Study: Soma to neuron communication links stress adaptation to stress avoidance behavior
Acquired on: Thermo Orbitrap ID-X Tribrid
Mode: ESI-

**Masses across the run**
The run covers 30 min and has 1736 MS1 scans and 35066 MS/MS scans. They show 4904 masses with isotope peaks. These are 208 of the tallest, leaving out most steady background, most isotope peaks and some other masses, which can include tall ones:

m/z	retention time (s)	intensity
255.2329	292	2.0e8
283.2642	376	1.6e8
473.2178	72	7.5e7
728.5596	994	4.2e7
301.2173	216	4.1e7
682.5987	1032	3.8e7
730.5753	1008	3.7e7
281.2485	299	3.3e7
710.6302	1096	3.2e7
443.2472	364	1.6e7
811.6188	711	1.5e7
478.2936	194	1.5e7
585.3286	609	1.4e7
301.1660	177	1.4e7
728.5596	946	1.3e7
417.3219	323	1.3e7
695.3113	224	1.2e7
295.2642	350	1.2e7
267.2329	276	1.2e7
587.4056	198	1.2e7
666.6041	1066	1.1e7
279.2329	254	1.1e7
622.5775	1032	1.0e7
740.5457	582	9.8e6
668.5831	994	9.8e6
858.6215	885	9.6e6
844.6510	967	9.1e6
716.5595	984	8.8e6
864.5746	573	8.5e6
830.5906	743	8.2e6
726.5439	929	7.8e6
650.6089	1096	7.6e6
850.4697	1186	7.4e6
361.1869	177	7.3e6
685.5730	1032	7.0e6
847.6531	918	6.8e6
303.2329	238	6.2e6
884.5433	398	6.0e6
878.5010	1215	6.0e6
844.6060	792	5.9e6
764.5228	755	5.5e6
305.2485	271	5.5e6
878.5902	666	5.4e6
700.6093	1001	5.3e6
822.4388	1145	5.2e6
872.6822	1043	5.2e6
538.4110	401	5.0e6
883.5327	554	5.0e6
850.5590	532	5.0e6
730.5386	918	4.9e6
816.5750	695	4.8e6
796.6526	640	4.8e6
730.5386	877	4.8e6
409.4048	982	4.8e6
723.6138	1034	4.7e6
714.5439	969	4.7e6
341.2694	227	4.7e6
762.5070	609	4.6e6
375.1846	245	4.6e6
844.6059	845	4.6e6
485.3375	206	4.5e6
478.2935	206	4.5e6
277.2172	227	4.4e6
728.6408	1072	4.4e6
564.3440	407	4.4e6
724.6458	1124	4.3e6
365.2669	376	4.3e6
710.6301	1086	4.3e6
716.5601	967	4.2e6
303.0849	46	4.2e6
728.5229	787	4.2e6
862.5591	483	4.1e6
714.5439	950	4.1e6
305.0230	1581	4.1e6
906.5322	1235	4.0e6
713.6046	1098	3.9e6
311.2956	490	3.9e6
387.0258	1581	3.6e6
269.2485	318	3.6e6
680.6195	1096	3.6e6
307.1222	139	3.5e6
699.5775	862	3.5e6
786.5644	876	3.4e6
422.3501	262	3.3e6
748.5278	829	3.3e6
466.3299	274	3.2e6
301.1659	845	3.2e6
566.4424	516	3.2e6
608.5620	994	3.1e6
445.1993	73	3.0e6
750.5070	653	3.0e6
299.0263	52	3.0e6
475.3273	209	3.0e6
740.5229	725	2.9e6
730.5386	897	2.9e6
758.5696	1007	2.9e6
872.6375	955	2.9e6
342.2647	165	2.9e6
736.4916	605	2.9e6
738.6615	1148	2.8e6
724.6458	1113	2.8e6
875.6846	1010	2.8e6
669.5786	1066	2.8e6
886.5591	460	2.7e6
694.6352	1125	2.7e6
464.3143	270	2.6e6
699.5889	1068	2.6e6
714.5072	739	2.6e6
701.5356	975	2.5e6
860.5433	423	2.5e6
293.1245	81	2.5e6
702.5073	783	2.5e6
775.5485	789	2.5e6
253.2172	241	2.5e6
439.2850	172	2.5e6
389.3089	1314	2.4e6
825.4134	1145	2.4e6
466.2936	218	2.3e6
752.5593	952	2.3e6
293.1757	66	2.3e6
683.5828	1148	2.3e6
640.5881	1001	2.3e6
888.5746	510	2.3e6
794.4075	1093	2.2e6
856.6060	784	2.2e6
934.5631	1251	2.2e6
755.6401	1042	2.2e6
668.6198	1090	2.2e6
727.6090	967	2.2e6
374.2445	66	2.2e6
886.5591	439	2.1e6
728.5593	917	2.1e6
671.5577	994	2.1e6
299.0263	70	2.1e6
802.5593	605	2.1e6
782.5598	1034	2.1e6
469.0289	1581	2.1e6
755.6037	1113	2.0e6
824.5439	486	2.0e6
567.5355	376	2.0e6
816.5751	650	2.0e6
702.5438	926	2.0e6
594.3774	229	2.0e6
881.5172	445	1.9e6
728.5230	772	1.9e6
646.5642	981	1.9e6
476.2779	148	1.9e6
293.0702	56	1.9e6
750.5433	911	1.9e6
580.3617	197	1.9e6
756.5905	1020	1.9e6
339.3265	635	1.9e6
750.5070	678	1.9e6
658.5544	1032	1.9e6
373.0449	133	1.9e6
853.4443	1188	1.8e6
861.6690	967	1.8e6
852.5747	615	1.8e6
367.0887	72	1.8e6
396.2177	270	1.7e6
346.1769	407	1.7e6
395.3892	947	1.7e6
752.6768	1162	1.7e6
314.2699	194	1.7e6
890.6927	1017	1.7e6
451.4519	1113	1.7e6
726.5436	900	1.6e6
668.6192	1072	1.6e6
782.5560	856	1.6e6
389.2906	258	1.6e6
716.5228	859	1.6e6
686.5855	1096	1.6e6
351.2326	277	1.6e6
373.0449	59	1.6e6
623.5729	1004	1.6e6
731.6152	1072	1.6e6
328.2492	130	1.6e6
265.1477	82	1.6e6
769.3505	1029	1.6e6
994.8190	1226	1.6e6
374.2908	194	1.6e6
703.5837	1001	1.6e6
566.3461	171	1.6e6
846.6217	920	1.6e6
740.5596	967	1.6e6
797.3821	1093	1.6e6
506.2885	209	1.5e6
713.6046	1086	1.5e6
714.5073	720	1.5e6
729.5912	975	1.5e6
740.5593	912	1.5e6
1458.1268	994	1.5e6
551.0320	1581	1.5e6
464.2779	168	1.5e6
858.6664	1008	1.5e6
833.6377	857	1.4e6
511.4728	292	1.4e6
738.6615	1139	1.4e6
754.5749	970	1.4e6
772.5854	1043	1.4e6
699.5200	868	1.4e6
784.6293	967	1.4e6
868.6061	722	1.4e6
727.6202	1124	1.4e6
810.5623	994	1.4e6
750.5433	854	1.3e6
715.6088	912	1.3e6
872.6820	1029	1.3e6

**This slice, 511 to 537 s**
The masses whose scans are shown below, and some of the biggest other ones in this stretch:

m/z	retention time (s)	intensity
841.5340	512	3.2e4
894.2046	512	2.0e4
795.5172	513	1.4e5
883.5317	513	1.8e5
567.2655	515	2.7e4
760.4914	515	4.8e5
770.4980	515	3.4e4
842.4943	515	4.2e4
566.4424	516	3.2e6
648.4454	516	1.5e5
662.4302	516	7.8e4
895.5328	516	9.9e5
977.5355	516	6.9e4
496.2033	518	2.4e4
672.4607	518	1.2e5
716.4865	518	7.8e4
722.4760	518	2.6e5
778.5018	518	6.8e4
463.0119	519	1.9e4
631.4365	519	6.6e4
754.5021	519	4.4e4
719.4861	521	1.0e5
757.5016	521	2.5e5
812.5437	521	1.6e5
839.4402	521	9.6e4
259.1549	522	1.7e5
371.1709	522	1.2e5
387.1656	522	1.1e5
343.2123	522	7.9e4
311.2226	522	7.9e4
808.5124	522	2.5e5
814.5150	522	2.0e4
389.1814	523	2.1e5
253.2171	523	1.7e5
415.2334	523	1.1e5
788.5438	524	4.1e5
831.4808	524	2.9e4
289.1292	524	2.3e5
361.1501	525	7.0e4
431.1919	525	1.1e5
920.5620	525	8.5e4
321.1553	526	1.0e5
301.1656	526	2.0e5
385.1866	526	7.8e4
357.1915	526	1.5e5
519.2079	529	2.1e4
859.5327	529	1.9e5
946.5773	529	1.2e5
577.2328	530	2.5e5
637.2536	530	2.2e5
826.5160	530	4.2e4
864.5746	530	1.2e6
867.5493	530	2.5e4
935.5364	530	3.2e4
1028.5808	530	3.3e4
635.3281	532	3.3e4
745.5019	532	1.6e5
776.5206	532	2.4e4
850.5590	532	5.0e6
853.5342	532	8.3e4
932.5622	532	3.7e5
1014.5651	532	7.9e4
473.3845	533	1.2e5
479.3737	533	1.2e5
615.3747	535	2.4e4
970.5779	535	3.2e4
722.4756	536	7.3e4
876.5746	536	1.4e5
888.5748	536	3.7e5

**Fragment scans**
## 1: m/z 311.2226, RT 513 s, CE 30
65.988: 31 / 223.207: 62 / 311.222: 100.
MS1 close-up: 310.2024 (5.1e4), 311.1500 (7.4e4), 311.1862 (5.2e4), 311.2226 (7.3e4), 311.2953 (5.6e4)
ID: Composition C18H31O4-; not identified further. This scan alone may not settle the call. The spectrum may be mixed.
Assigned peaks:
223.207: C15H27O-
311.222: C18H31O4- precursor

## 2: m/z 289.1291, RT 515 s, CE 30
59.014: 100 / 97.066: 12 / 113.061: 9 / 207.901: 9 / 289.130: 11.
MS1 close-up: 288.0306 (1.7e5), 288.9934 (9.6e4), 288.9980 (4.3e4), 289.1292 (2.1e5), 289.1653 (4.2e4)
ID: Composition C13H21O7-; not identified further.
Assigned peaks:
59.014: C2H3O2-
97.066: C6H9O-
113.061: C6H9O2-
289.130: C13H21O7- precursor

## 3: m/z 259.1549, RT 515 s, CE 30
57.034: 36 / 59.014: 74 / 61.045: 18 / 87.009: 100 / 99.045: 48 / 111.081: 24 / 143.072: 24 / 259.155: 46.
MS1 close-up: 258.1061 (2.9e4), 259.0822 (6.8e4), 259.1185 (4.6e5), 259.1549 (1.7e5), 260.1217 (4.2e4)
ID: Composition C13H23O5-; not identified further.
Assigned peaks:
57.034: C3H5O-
59.014: C2H3O2-
87.009: C3H3O3-
99.045: C5H7O2-
111.081: C7H11O-
143.072: C7H11O3-
259.155: C13H23O5- precursor

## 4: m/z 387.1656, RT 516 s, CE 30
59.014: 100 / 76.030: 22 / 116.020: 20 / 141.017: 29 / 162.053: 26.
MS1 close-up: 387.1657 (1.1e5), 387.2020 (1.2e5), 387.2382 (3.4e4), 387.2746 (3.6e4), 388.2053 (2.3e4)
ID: Composition C18H27O9-; not identified further.
Assigned peaks:
59.014: C2H3O2-

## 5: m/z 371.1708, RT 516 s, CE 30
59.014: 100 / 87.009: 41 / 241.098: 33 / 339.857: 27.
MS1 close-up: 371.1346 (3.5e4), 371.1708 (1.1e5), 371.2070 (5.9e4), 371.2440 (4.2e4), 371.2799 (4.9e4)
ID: Composition C18H27O8-; not identified further.
Assigned peaks:
59.014: C2H3O2-
87.009: C3H3O3-

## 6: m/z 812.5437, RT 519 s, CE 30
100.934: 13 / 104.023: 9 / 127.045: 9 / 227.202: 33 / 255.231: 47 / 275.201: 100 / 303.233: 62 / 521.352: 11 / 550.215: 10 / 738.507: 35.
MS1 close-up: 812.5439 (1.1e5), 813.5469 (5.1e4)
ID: [M+CH3COO]- of PC 14:0_20:4, C42H76NO8P (rule-based lipid annotation).
Assigned peaks:
227.202: C14H27O2-
275.201: C18H27O2-
303.233: C20H31O2-
738.507: C41H73NO8P-

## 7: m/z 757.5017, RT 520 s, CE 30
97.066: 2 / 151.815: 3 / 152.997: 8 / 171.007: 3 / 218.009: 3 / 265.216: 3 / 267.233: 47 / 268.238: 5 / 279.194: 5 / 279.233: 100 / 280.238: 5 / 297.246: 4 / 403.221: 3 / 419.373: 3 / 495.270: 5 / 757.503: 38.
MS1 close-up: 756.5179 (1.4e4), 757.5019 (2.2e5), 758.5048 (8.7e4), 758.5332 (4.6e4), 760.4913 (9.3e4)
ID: [M-H]- of PG 17:1_18:2, C41H75O10P (rule-based lipid annotation).
Assigned peaks:
152.997: C3H6O5P-
267.233: C17H31O2-
279.233: C18H31O2-
757.503: C41H74O10P- precursor

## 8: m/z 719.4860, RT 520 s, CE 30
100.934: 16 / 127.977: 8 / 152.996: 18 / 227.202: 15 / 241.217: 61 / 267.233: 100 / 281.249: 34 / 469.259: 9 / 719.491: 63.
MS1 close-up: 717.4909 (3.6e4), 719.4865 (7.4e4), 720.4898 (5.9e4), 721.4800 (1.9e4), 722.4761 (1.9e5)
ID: PG 15:0_17:1, C38H73O10P, [M-H]-; phosphatidylglycerol (or its isomer BMP) by its class-specific fragments. Chain lengths come from the fragments; sn-positions and double-bond positions are open.
Assigned peaks:
152.996: C3H6O5P-
227.202: C14H27O2-
241.217: C15H29O2-
267.233: C17H31O2-
281.249: C18H33O2-
719.491: C38H72O10P- precursor

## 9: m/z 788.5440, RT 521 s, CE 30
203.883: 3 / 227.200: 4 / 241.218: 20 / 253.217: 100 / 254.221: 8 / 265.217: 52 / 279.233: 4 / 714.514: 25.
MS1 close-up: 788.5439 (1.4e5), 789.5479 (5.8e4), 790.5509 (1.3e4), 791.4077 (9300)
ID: Ion C42H79NO10P-, likely [M+CH3COO]- of C40H76NO8P; structure open. Class: Glycerophospholipids.
Assigned peaks:
241.218: C15H29O2-
253.217: C16H29O2-
265.217: C17H29O2-
279.233: C18H31O2-

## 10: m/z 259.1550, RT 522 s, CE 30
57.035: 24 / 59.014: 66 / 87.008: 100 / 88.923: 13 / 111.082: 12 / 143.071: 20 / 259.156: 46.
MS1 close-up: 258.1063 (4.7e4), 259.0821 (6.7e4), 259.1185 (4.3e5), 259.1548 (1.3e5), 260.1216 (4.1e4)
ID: Composition C13H23O5-; not identified further.
Assigned peaks:
57.035: C3H5O-
59.014: C2H3O2-
87.008: C3H3O3-
111.082: C7H11O-
143.071: C7H11O3-
259.156: C13H23O5- precursor

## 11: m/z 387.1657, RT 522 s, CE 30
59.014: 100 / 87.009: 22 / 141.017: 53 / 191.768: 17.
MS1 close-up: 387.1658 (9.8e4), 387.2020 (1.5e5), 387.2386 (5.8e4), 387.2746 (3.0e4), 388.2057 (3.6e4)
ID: Composition C18H27O9-; not identified further.
Assigned peaks:
59.014: C2H3O2-
87.009: C3H3O3-

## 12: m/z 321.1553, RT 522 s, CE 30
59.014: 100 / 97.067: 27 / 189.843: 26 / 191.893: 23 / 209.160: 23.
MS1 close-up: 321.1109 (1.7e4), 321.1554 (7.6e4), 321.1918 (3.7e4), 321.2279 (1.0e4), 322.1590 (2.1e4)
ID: Composition C14H25O8-; not identified further.
Assigned peaks:
59.014: C2H3O2-
97.067: C6H9O-

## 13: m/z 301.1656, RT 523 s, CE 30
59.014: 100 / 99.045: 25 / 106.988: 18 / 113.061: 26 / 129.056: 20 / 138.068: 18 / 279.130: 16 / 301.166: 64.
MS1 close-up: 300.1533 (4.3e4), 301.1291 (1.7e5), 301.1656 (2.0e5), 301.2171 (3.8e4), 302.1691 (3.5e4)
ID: Composition C15H25O6-; not identified further.
Assigned peaks:
59.014: C2H3O2-
99.045: C5H7O2-
113.061: C6H9O2-
129.056: C6H9O3-
138.068: C8H10O2-•
301.166: C15H25O6- precursor

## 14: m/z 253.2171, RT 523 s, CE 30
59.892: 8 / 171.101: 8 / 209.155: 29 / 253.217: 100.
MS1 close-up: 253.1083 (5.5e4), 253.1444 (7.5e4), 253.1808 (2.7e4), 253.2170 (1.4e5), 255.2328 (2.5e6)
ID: Composition C16H29O2-; not identified further.
Assigned peaks:
209.155: C13H21O2-
253.217: C16H29O2- precursor

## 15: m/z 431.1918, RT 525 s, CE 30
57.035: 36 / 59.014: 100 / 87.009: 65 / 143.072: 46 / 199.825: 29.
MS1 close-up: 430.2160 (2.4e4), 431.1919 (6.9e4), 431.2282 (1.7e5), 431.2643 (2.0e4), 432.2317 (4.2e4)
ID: Composition C20H31O10-; not identified further.
Assigned peaks:
57.035: C3H5O-
59.014: C2H3O2-
87.009: C3H3O3-
143.072: C7H11O3-

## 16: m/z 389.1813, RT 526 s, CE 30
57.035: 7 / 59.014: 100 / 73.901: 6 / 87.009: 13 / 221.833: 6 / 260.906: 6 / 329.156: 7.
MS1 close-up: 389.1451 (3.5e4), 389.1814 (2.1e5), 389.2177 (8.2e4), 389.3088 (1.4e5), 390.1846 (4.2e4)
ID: Composition C18H29O9-; not identified further.
Assigned peaks:
57.035: C3H5O-
59.014: C2H3O2-
87.009: C3H3O3-

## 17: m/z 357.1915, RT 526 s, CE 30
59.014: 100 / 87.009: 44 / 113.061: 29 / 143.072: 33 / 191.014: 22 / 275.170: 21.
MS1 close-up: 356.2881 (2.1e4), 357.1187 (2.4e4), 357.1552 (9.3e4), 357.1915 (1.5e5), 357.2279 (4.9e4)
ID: Composition C18H29O7-; not identified further.
Assigned peaks:
59.014: C2H3O2-
87.009: C3H3O3-
113.061: C6H9O2-
143.072: C7H11O3-

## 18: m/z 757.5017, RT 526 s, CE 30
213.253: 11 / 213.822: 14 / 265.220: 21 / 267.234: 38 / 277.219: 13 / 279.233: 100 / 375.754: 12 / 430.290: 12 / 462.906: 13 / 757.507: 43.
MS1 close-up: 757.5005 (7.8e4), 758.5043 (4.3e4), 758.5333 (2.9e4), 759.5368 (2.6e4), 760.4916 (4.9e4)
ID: Ion C41H74O10P-, likely [M-H]- of C41H75O10P; structure open. Class: Glycerophospholipids.
Assigned peaks:
267.234: C17H31O2-
279.233: C18H31O2-
757.507: C41H74O10P- precursor

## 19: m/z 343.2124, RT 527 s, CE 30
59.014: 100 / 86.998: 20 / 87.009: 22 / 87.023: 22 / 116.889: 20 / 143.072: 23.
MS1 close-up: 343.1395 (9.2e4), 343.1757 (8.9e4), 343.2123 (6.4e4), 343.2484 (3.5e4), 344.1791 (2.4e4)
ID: Composition C18H31O6-; not identified further.
Assigned peaks:
59.014: C2H3O2-
87.009: C3H3O3-
143.072: C7H11O3-

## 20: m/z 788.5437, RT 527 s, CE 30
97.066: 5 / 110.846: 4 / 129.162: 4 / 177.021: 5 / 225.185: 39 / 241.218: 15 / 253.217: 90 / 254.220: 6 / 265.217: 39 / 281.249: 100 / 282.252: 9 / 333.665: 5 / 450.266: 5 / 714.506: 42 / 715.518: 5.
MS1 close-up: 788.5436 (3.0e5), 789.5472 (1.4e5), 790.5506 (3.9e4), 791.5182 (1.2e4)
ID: phosphatidylcholine; PC 32:2; C40H76NO8P; [M+CH3COO]-. Only the total of carbons and double bonds is known.
Assigned peaks:
97.066: C6H9O-
225.185: C14H25O2-
241.218: C15H29O2-
253.217: C16H29O2-
265.217: C17H29O2-
281.249: C18H33O2-

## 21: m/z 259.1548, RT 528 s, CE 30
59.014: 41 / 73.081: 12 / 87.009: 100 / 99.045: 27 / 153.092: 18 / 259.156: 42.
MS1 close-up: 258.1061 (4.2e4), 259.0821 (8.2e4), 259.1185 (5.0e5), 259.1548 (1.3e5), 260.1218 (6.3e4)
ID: Composition C13H23O5-; not identified further.
Assigned peaks:
59.014: C2H3O2-
87.009: C3H3O3-
99.045: C5H7O2-
153.092: C9H13O2-
259.156: C13H23O5- precursor

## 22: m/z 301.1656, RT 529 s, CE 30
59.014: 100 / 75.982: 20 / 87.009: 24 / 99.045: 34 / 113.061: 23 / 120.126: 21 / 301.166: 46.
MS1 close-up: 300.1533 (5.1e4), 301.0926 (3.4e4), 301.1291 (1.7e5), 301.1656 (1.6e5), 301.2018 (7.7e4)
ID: Composition C15H25O6-; not identified further.
Assigned peaks:
59.014: C2H3O2-
87.009: C3H3O3-
99.045: C5H7O2-
113.061: C6H9O2-
301.166: C15H25O6- precursor

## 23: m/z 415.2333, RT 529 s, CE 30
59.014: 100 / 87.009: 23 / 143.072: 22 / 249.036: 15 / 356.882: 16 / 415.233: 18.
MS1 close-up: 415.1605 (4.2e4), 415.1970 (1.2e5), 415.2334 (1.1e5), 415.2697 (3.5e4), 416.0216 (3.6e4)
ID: Composition C21H35O8-; not identified further.
Assigned peaks:
59.014: C2H3O2-
87.009: C3H3O3-
143.072: C7H11O3-
415.233: C21H35O8- precursor

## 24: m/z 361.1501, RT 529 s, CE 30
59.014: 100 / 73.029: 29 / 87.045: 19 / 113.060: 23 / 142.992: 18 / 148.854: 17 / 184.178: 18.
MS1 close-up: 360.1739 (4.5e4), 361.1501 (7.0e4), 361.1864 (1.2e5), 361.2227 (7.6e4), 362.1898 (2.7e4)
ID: Composition C16H25O9-; not identified further.
Assigned peaks:
59.014: C2H3O2-
73.029: C3H5O2-
87.045: C4H7O2-
113.060: C6H9O2-

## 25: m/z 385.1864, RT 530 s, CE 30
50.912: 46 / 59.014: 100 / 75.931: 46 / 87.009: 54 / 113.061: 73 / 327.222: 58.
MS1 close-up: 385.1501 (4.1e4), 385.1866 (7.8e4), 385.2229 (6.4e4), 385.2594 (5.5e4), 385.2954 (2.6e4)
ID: Composition C19H29O8-; not identified further.
Assigned peaks:
59.014: C2H3O2-
87.009: C3H3O3-
113.061: C6H9O2-

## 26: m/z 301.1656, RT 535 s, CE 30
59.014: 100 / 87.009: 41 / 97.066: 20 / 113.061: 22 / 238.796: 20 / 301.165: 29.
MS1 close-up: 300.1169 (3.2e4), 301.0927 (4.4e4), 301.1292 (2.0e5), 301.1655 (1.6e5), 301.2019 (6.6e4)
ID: Composition C15H25O6-; not identified further.
Assigned peaks:
59.014: C2H3O2-
87.009: C3H3O3-
97.066: C6H9O-
113.061: C6H9O2-
301.165: C15H25O6- precursor

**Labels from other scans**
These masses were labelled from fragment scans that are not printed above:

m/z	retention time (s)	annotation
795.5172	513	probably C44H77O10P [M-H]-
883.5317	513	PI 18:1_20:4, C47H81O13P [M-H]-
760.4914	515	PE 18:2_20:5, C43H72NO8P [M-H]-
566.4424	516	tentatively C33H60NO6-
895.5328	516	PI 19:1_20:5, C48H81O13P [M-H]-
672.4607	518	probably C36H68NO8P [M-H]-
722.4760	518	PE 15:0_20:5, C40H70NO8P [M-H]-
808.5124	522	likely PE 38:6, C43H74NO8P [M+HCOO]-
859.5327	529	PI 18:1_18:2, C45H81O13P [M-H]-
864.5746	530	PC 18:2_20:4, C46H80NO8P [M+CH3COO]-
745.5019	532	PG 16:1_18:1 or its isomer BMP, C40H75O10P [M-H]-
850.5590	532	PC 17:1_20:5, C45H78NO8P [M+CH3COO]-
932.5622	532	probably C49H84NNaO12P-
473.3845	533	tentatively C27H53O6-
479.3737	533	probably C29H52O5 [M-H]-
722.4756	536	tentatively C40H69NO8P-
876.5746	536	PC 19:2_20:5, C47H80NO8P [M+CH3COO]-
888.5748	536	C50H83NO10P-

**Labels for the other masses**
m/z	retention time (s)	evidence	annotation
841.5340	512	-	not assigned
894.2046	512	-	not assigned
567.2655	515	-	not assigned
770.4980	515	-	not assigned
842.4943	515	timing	probably [M-H+CH3COONa]- of the molecule that gives 760.4914 (PE 18:2_20:5)
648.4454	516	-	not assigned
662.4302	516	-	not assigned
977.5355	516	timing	probably [M-H+CH3COONa]- of the molecule that gives 895.5328 (PI 19:1_20:5)
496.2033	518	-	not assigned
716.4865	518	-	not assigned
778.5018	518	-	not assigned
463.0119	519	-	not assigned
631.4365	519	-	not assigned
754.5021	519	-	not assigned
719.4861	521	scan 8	PG 15:0_17:1 or its isomer BMP, C38H73O10P [M-H]-
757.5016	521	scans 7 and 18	PG 17:1_18:2 or its isomer BMP, C41H75O10P [M-H]-
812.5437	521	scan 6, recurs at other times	PC 14:0_20:4, C42H76NO8P [M+CH3COO]- (perhaps background, or a peak's tail)
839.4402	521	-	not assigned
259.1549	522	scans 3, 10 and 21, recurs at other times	C13H23O5- (perhaps background, or a peak's tail)
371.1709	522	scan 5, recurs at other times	C18H27O8- (perhaps background, or a peak's tail)
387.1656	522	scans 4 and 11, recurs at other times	C18H27O9- (perhaps background, or a peak's tail)
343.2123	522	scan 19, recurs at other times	C18H31O6- (perhaps background, or a peak's tail)
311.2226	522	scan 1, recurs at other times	probably C18H31O4- (the spectrum may be mixed) (perhaps background, or a peak's tail)
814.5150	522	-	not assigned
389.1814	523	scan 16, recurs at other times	C18H29O9- (perhaps background, or a peak's tail)
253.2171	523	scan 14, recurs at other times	C16H29O2- (perhaps background, or a peak's tail)
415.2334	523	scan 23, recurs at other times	C21H35O8- (perhaps background, or a peak's tail)
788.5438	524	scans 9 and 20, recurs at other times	PC 32:2, C40H76NO8P [M+CH3COO]- (perhaps background, or a peak's tail)
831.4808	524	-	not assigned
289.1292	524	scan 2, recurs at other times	C13H21O7- (perhaps background, or a peak's tail)
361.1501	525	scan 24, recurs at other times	C16H25O9- (perhaps background, or a peak's tail)
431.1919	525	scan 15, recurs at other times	C20H31O10- (perhaps background, or a peak's tail)
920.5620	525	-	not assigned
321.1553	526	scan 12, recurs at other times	C14H25O8- (perhaps background, or a peak's tail)
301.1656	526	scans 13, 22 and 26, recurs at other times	C15H25O6- (perhaps background, or a peak's tail)
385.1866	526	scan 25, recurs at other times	C19H29O8- (perhaps background, or a peak's tail)
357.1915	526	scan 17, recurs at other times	C18H29O7- (perhaps background, or a peak's tail)
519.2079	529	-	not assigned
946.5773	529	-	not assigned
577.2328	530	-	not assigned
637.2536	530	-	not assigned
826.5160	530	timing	probably [M+Cl]- of the molecule that gives 850.5590 (PC 17:1_20:5)
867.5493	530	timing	probably [M+NO3]- of the molecule that gives 864.5746 (PC 18:2_20:4)
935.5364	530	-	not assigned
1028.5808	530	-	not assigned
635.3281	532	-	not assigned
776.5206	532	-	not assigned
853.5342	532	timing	probably [M+NO3]- of the molecule that gives 850.5590 (PC 17:1_20:5)
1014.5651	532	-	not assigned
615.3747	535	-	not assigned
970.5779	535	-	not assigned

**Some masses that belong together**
- At 515 s, 2 masses probably come from one molecule, PE 18:2_20:5 (C43H72NO8P): 760.4914 [M-H]- and 842.4943 [M-H+CH3COONa]-.
- At 516 s, 2 masses probably come from one molecule, PI 19:1_20:5 (C48H81O13P): 895.5328 [M-H]- and 977.5355 [M-H+CH3COONa]-.
- At 530 s, 2 masses probably come from one molecule, PC 18:2_20:4 (C46H80NO8P): 864.5746 [M+CH3COO]- and 867.5493 [M+NO3]-.
- At 532 s, 3 masses probably come from one molecule, PC 17:1_20:5 (C45H78NO8P): 850.5590 [M+CH3COO]-, 826.5160 [M+Cl]- and 853.5342 [M+NO3]-.